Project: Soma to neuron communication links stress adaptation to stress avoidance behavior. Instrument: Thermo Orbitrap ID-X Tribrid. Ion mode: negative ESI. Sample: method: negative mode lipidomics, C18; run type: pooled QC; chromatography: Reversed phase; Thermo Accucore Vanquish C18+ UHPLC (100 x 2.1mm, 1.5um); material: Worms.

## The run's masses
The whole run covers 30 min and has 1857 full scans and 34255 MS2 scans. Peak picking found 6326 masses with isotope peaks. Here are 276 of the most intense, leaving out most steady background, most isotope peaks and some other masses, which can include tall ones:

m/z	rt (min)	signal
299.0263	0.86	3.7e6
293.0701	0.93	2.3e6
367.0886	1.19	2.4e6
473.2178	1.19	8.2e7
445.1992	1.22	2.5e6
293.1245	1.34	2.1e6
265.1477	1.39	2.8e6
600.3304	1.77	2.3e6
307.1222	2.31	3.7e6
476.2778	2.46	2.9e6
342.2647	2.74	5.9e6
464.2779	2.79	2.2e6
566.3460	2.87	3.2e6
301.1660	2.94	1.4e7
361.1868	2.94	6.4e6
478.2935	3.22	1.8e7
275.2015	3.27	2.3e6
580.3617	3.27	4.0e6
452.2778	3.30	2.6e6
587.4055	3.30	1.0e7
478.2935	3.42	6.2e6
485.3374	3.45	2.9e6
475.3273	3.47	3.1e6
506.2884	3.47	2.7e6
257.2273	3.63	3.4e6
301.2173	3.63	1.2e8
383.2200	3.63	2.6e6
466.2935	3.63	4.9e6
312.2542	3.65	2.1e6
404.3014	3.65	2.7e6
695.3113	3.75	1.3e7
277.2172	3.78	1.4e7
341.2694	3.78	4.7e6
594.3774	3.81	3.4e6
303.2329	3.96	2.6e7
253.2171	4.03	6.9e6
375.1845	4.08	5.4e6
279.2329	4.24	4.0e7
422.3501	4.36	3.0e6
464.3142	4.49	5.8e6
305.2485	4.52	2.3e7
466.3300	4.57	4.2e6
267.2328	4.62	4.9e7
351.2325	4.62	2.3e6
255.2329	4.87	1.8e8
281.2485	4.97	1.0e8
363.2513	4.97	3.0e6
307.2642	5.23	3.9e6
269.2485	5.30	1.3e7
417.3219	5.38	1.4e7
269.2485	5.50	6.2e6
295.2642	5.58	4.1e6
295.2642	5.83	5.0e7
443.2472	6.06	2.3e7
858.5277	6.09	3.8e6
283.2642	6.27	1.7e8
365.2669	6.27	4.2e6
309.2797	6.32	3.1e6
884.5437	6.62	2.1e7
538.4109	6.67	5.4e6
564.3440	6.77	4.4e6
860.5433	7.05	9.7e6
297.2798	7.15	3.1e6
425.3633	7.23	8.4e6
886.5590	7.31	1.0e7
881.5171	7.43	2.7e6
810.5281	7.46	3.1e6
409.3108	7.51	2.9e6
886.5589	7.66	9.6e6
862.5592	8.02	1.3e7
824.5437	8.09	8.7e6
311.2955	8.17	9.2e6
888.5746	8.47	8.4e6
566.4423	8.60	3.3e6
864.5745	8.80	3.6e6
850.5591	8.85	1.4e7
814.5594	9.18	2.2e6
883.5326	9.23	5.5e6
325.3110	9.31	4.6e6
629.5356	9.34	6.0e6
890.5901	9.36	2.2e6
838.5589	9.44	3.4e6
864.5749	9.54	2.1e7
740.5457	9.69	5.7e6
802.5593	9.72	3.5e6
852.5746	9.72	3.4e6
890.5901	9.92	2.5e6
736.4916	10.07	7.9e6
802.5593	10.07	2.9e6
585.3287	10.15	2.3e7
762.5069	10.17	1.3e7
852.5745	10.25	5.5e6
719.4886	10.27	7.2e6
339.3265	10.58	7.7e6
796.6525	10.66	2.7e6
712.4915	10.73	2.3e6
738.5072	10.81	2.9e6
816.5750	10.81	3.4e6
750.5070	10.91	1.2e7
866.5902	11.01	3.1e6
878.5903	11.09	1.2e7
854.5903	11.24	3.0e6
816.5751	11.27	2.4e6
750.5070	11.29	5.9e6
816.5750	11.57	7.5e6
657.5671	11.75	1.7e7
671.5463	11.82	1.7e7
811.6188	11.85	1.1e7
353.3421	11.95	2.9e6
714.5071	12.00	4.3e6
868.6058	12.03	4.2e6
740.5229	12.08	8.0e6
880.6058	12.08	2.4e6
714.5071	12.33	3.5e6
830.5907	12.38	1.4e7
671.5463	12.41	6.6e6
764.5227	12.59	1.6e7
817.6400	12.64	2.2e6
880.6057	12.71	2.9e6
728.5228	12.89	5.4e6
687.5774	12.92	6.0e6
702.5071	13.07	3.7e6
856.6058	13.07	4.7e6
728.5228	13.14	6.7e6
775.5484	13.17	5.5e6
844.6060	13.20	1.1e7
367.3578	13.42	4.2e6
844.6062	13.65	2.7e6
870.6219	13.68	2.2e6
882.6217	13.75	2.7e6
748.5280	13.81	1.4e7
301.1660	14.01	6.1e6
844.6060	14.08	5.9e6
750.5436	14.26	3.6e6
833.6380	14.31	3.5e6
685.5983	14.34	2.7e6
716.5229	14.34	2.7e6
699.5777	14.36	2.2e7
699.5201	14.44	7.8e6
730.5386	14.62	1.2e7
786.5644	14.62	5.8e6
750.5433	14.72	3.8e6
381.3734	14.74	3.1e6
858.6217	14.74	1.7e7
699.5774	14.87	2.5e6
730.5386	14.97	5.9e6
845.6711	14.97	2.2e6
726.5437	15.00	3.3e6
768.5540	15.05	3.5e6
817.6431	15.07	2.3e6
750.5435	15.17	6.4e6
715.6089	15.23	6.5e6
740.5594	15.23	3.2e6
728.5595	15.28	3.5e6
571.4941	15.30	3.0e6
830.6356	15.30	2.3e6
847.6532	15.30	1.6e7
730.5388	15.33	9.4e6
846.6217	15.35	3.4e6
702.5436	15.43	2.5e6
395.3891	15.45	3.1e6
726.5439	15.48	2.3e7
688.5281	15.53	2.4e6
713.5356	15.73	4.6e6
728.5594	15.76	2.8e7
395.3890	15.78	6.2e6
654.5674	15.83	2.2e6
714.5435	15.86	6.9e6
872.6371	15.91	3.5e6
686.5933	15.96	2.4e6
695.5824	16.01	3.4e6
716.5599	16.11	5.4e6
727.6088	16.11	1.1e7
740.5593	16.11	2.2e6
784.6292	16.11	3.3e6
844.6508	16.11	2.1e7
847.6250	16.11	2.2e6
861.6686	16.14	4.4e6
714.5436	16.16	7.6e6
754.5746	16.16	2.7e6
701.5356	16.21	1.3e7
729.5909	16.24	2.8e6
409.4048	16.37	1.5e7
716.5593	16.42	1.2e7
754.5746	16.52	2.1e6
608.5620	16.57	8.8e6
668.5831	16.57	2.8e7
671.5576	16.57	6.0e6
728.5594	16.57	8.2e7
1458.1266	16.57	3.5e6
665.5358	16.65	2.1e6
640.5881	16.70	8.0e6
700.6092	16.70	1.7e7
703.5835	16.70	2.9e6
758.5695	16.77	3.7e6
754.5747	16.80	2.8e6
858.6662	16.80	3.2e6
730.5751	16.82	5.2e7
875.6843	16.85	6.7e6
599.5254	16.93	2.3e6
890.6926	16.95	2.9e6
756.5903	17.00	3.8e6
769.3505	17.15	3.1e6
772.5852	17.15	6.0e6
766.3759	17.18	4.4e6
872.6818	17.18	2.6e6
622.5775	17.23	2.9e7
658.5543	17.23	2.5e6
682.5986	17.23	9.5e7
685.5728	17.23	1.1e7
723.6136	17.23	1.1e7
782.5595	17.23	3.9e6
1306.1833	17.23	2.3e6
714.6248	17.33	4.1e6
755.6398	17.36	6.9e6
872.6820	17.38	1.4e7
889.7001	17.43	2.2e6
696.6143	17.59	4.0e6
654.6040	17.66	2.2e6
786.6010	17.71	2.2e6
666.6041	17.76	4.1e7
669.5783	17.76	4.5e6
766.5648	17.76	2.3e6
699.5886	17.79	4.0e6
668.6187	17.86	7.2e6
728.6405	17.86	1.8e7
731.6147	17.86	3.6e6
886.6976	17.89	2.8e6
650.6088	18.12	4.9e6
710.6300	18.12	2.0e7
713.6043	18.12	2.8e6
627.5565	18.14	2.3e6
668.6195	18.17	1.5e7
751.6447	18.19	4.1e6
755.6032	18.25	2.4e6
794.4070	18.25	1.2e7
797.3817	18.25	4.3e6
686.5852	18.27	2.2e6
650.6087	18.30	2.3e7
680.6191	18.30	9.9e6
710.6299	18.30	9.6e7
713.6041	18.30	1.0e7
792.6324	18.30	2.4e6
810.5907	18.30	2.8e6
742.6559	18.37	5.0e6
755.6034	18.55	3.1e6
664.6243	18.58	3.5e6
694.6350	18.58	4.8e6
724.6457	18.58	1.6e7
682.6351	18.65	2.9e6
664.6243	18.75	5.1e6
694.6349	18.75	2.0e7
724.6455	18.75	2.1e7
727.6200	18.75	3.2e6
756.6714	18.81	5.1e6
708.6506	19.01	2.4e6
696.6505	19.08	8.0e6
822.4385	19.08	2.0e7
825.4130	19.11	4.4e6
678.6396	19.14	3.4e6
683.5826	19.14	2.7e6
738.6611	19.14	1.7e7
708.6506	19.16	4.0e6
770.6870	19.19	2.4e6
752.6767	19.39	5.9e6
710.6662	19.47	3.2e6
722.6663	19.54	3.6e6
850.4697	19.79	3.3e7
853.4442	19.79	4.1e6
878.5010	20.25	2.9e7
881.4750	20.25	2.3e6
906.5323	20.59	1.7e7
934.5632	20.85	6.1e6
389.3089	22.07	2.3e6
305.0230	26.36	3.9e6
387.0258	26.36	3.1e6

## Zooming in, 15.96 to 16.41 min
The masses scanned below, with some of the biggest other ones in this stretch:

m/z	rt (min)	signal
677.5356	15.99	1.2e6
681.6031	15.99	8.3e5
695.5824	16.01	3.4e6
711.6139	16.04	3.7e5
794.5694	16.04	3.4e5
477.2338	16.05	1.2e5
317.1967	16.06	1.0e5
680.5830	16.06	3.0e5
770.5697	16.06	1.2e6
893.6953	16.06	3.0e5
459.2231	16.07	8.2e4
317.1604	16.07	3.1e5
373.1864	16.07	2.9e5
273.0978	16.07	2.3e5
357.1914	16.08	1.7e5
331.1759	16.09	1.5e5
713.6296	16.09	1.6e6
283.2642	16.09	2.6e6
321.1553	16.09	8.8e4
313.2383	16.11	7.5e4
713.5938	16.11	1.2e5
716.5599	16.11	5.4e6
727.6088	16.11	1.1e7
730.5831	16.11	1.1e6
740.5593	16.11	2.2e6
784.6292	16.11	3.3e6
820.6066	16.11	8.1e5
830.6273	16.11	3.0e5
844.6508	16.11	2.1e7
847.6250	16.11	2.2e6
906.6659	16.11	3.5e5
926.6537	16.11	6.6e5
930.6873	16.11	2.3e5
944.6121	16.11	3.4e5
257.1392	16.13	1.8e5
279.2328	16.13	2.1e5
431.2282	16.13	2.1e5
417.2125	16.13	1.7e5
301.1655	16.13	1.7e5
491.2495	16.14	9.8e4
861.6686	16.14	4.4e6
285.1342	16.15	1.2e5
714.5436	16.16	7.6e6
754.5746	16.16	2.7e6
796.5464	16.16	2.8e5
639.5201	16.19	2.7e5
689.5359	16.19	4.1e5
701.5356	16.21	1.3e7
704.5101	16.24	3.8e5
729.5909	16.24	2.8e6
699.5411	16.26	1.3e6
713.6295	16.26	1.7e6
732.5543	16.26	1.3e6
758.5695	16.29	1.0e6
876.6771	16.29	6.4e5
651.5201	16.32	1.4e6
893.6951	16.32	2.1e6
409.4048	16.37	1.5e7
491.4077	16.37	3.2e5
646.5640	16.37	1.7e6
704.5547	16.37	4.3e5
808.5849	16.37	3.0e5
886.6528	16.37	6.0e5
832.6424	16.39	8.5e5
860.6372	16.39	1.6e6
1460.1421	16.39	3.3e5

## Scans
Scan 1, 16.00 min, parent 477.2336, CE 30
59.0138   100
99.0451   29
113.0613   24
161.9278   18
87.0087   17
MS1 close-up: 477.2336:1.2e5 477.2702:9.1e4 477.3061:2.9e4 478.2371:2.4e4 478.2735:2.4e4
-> The ion is C22H37O11-. Estimated probability 0.90.
Annotated peaks: m/z 113.0613 C6H9O2-; m/z 99.0451 C5H7O2-; m/z 87.0087 C3H3O3-; m/z 59.0138 C2H3O2-

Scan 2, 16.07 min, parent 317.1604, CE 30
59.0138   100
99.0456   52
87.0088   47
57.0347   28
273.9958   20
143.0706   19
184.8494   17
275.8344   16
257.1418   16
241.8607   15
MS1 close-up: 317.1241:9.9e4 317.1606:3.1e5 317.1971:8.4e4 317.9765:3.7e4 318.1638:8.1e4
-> The ion is C15H25O7-. Estimated probability 0.92.
Annotated peaks: m/z 143.0706 C7H11O3- (loss of C8H14O4); m/z 99.0456 C5H7O2-; m/z 87.0088 C3H3O3-; m/z 59.0138 C2H3O2-; m/z 57.0347 C3H5O-

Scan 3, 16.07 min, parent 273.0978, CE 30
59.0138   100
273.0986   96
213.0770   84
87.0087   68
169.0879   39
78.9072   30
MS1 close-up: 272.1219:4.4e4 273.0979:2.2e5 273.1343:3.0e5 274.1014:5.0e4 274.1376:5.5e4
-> The ion is C12H17O7-. Estimated probability 0.99.
Annotated peaks: m/z 273.0986 C12H17O7- (precursor); m/z 213.0770 C10H13O5- (loss of C2H4O2); m/z 169.0879 C9H13O3- (loss of C3H4O4); m/z 87.0087 C3H3O3- (loss of C9H14O4); m/z 59.0138 C2H3O2-

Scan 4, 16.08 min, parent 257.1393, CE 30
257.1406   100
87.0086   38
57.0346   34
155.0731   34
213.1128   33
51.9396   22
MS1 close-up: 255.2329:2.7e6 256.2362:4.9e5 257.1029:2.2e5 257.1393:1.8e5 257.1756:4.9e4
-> The ion is C13H21O5-. Estimated probability 0.92.
Annotated peaks: m/z 257.1406 C13H21O5- (precursor); m/z 213.1128 C11H17O4- (loss of C2H4O); m/z 87.0086 C3H3O3- (loss of C10H18O2); m/z 57.0346 C3H5O-

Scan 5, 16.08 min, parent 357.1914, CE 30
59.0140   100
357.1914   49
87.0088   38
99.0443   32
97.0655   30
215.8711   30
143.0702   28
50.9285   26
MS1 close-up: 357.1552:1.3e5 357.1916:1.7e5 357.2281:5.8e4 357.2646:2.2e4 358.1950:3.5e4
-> The ion is C18H29O7-. Estimated probability 0.99.
Annotated peaks: m/z 357.1914 C18H29O7- (precursor); m/z 99.0443 C5H7O2-; m/z 97.0655 C6H9O-; m/z 87.0088 C3H3O3-; m/z 59.0140 C2H3O2-

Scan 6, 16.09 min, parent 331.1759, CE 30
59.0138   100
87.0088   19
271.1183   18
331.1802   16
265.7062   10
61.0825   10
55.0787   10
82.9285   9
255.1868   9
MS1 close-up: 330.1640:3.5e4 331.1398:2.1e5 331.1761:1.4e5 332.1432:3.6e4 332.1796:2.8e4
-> The ion is C16H27O7-. Estimated probability 0.98.
Annotated peaks: m/z 271.1183 C13H19O6- (loss of C3H8O); m/z 87.0088 C3H3O3-; m/z 59.0138 C2H3O2-

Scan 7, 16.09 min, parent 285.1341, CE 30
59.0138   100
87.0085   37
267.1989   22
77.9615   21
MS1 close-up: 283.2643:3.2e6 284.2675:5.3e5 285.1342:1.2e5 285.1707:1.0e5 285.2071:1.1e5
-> The ion is C14H21O6-. Estimated probability 0.92.
Annotated peaks: m/z 87.0085 C3H3O3- (loss of C11H18O3); m/z 59.0138 C2H3O2-

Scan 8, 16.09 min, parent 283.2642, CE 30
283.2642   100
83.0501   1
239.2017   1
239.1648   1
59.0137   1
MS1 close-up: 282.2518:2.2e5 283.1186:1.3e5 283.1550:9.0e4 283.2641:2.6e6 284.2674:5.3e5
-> The ion is C18H35O2-. Possibly formed in the source. Estimated probability 0.92.
Annotated peaks: m/z 283.2642 C18H35O2- (precursor); m/z 239.2017 C15H27O2- (loss of C3H8); m/z 83.0501 C5H7O-; m/z 59.0137 C2H3O2-

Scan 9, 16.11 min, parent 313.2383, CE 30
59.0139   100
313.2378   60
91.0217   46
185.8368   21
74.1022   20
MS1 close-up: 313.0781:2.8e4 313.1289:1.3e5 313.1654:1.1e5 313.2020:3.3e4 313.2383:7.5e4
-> The ion is C18H33O4-. Estimated probability 0.94.
Annotated peaks: m/z 313.2378 C18H33O4- (precursor); m/z 59.0139 C2H3O2-

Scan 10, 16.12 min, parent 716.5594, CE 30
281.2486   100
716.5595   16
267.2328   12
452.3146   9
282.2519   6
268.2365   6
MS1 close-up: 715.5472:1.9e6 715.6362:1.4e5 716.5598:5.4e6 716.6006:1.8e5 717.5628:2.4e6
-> Likely formula C40H80NO7P ([M-H]-, ion C40H79NO7P-). Estimated probability 0.99. Likely class: Glycerophospholipids.
Annotated peaks: m/z 716.5595 C40H79NO7P- (precursor); m/z 452.3146 C22H47NO6P-; m/z 281.2486 C18H33O2-; m/z 267.2328 C17H31O2-

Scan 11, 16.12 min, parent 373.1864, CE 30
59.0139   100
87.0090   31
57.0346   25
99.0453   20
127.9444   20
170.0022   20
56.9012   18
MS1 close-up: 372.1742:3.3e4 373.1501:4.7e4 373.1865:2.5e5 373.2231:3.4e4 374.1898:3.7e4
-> The ion is C18H29O8-. Estimated probability 0.98.
Annotated peaks: m/z 99.0453 C5H7O2-; m/z 87.0090 C3H3O3-; m/z 59.0139 C2H3O2-; m/z 57.0346 C3H5O-

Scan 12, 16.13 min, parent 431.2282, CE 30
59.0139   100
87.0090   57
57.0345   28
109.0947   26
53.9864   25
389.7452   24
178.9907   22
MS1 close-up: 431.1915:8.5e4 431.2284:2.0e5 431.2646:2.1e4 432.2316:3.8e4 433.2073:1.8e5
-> The ion is C21H35O9-. Estimated probability 1.00.
Annotated peaks: m/z 87.0090 C3H3O3-; m/z 59.0139 C2H3O2-; m/z 57.0345 C3H5O-

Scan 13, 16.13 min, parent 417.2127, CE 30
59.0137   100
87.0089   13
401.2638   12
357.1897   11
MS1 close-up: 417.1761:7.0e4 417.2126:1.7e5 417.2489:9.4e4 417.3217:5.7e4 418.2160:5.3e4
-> The ion is C20H33O9-. Estimated probability 0.98.
Annotated peaks: m/z 87.0089 C3H3O3-; m/z 59.0137 C2H3O2-

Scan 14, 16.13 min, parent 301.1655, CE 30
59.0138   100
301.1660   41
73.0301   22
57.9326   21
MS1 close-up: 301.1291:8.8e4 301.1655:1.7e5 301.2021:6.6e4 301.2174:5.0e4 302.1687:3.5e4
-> The ion is C15H25O6-. Estimated probability 0.96.
Annotated peaks: m/z 301.1660 C15H25O6- (precursor); m/z 73.0301 C3H5O2-; m/z 59.0138 C2H3O2-

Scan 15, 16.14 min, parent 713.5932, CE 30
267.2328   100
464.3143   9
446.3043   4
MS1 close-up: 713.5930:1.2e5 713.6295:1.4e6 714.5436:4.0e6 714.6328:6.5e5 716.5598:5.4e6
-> Ion formula probably C42H81O8-. Another ion of the same compound would help confirm this. Estimated probability 0.59. The spectrum may be mixed.
Annotated peaks: m/z 267.2328 C17H31O2-

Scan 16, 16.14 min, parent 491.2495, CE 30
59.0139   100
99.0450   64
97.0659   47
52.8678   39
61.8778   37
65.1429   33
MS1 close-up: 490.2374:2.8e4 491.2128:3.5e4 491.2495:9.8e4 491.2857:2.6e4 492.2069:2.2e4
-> Ion formula probably C23H39O11-. Estimated probability 0.72.
Annotated peaks: m/z 99.0450 C5H7O2-; m/z 97.0659 C6H9O-; m/z 59.0139 C2H3O2-

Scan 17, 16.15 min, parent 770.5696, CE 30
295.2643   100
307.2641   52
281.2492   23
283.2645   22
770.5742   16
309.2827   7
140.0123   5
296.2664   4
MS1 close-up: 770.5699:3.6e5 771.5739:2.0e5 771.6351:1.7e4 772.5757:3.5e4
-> PE 19:1_19:1, C43H82NO8P, [M-H]-; phosphatidylethanolamine by its class-specific fragments.
Annotated peaks: m/z 770.5742 C43H81NO8P- (precursor); m/z 307.2641 C20H35O2-; m/z 295.2643 C19H35O2-; m/z 283.2645 C18H35O2-; m/z 281.2492 C18H33O2-; m/z 140.0123 C2H7NO4P-

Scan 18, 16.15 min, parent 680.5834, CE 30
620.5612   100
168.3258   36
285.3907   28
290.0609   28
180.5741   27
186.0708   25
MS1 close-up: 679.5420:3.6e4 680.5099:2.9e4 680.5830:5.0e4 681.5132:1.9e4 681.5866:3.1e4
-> The ion is C41H78NO6-. This scan alone may not settle the call.

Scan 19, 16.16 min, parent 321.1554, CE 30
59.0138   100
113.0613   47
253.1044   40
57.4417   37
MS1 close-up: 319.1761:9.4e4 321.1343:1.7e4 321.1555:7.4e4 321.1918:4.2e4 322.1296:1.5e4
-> Ion formula probably C14H25O8-. Estimated probability 0.88.
Annotated peaks: m/z 113.0613 C6H9O2-; m/z 59.0138 C2H3O2-

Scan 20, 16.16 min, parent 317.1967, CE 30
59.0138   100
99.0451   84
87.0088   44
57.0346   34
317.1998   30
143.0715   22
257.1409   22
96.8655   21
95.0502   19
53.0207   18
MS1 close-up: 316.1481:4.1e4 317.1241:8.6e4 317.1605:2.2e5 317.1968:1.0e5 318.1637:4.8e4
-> The ion is C16H29O6-. Estimated probability 0.98.
Annotated peaks: m/z 317.1998 C16H29O6- (precursor); m/z 143.0715 C7H11O3- (loss of C9H18O3); m/z 99.0451 C5H7O2-; m/z 95.0502 C6H7O-; m/z 87.0088 C3H3O3-; m/z 59.0138 C2H3O2-; m/z 57.0346 C3H5O-

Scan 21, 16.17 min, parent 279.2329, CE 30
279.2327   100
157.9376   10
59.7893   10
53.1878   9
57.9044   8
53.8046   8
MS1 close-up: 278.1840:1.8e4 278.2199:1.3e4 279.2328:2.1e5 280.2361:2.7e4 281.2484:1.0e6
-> Ion formula probably C18H31O2-. Possibly formed in the source.

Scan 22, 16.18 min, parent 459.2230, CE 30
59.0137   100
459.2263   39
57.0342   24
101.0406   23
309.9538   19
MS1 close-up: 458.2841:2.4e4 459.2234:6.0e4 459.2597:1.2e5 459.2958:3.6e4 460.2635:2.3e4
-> Ion formula probably C22H35O10-. This scan alone may not settle the call. Estimated probability 0.83. The spectrum may be mixed.
Annotated peaks: m/z 459.2263 C22H35O10- (precursor); m/z 101.0406 C8H5-; m/z 59.0137 C2H3O2-; m/z 57.0342 C3H5O-

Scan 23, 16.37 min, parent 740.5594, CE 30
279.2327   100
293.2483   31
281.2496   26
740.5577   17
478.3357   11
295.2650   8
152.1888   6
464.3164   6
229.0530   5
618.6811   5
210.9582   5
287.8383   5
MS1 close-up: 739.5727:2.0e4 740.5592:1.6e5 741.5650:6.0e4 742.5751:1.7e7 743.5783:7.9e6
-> Likely formula C42H80NO7P ([M-H]-, ion C42H79NO7P-). Estimated probability 0.94. Likely class: Glycerophospholipids.
Annotated peaks: m/z 740.5577 C42H79NO7P- (precursor); m/z 295.2650 C19H35O2-; m/z 293.2483 C19H33O2-; m/z 279.2327 C18H31O2-

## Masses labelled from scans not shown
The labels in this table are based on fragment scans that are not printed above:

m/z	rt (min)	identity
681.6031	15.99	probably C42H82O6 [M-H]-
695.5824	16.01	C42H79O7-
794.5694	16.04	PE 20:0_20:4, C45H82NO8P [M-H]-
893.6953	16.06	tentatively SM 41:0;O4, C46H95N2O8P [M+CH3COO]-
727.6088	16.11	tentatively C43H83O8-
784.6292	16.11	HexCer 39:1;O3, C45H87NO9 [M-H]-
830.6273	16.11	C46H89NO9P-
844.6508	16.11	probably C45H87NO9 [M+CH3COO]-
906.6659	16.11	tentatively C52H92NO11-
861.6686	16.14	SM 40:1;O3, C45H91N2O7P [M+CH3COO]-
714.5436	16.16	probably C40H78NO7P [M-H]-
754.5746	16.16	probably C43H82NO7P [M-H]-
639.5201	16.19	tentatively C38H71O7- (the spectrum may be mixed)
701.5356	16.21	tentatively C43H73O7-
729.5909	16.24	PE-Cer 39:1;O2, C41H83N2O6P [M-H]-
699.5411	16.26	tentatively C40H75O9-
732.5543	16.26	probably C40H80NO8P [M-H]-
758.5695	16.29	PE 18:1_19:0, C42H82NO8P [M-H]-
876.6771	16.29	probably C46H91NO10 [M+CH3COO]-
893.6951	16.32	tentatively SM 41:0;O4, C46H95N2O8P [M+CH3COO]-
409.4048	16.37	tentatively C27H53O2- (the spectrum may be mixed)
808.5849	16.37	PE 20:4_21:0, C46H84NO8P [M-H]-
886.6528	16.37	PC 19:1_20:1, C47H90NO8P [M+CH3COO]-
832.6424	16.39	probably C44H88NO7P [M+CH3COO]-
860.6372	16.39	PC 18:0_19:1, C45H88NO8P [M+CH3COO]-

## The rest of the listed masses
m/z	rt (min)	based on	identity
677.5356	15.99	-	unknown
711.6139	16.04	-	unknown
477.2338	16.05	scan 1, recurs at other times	C22H37O11- (perhaps background, or a peak's tail)
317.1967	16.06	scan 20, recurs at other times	C16H29O6- (perhaps background, or a peak's tail)
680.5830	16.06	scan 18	probably C41H78NO6-
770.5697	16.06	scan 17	PE 19:1_19:1, C43H82NO8P [M-H]-
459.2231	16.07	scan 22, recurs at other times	tentatively C22H35O10- (the spectrum may be mixed) (perhaps background, or a peak's tail)
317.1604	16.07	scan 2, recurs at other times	C15H25O7- (perhaps background, or a peak's tail)
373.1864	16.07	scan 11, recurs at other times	C18H29O8- (perhaps background, or a peak's tail)
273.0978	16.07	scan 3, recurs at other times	C12H17O7- (perhaps background, or a peak's tail)
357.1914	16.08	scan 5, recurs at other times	C18H29O7- (perhaps background, or a peak's tail)
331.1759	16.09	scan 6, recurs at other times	C16H27O7- (perhaps background, or a peak's tail)
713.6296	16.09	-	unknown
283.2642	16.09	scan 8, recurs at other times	C18H35O2- (perhaps background, or a peak's tail)
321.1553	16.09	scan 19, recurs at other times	tentatively C14H25O8- (perhaps background, or a peak's tail)
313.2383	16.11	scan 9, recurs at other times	C18H33O4- (perhaps background, or a peak's tail)
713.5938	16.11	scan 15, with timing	probably [M+HCOO]- of the molecule that gives 727.6088 (tentatively C41H80O6)
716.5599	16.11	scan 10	probably C40H80NO7P [M-H]-
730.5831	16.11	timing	probably [M+NO3]- of the molecule that gives 727.6088 (tentatively C41H80O6)
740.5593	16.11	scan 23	probably C42H80NO7P [M-H]-
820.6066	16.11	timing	probably [M+Cl]- of the molecule that gives 784.6292 (HexCer 39:1;O3)
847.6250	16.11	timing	probably [M+NO3]- of the molecule that gives 784.6292 (HexCer 39:1;O3)
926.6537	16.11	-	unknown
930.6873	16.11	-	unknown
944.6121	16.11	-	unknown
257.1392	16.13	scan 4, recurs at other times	C13H21O5- (perhaps background, or a peak's tail)
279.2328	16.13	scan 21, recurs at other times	tentatively C18H31O2- (perhaps background, or a peak's tail)
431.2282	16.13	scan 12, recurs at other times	C21H35O9- (perhaps background, or a peak's tail)
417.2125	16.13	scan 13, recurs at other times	C20H33O9- (perhaps background, or a peak's tail)
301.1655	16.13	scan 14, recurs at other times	C15H25O6- (perhaps background, or a peak's tail)
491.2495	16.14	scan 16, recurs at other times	tentatively C23H39O11- (perhaps background, or a peak's tail)
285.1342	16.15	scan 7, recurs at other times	C14H21O6- (perhaps background, or a peak's tail)
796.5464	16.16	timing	probably [M-H+CH3COONa]- of the molecule that gives 714.5436 (C40H78NO7P)
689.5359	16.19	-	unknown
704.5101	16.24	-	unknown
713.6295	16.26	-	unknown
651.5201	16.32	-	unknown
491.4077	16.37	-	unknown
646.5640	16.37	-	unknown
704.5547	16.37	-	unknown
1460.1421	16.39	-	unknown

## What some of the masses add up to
- At 16.11 min, 3 masses probably come from one molecule, HexCer 39:1;O3 (C45H87NO9): 784.6292 [M-H]-, 820.6066 [M+Cl]- and 847.6250 [M+NO3]-.
- At 16.11 min, 3 masses probably come from one molecule, C41H80O6: 727.6088 [M+CH3COO]-, 713.5938 [M+HCOO]- and 730.5831 [M+NO3]-.
- At 16.16 min, 2 masses probably come from one molecule, C40H78NO7P: 714.5436 [M-H]- and 796.5464 [M-H+CH3COONa]-.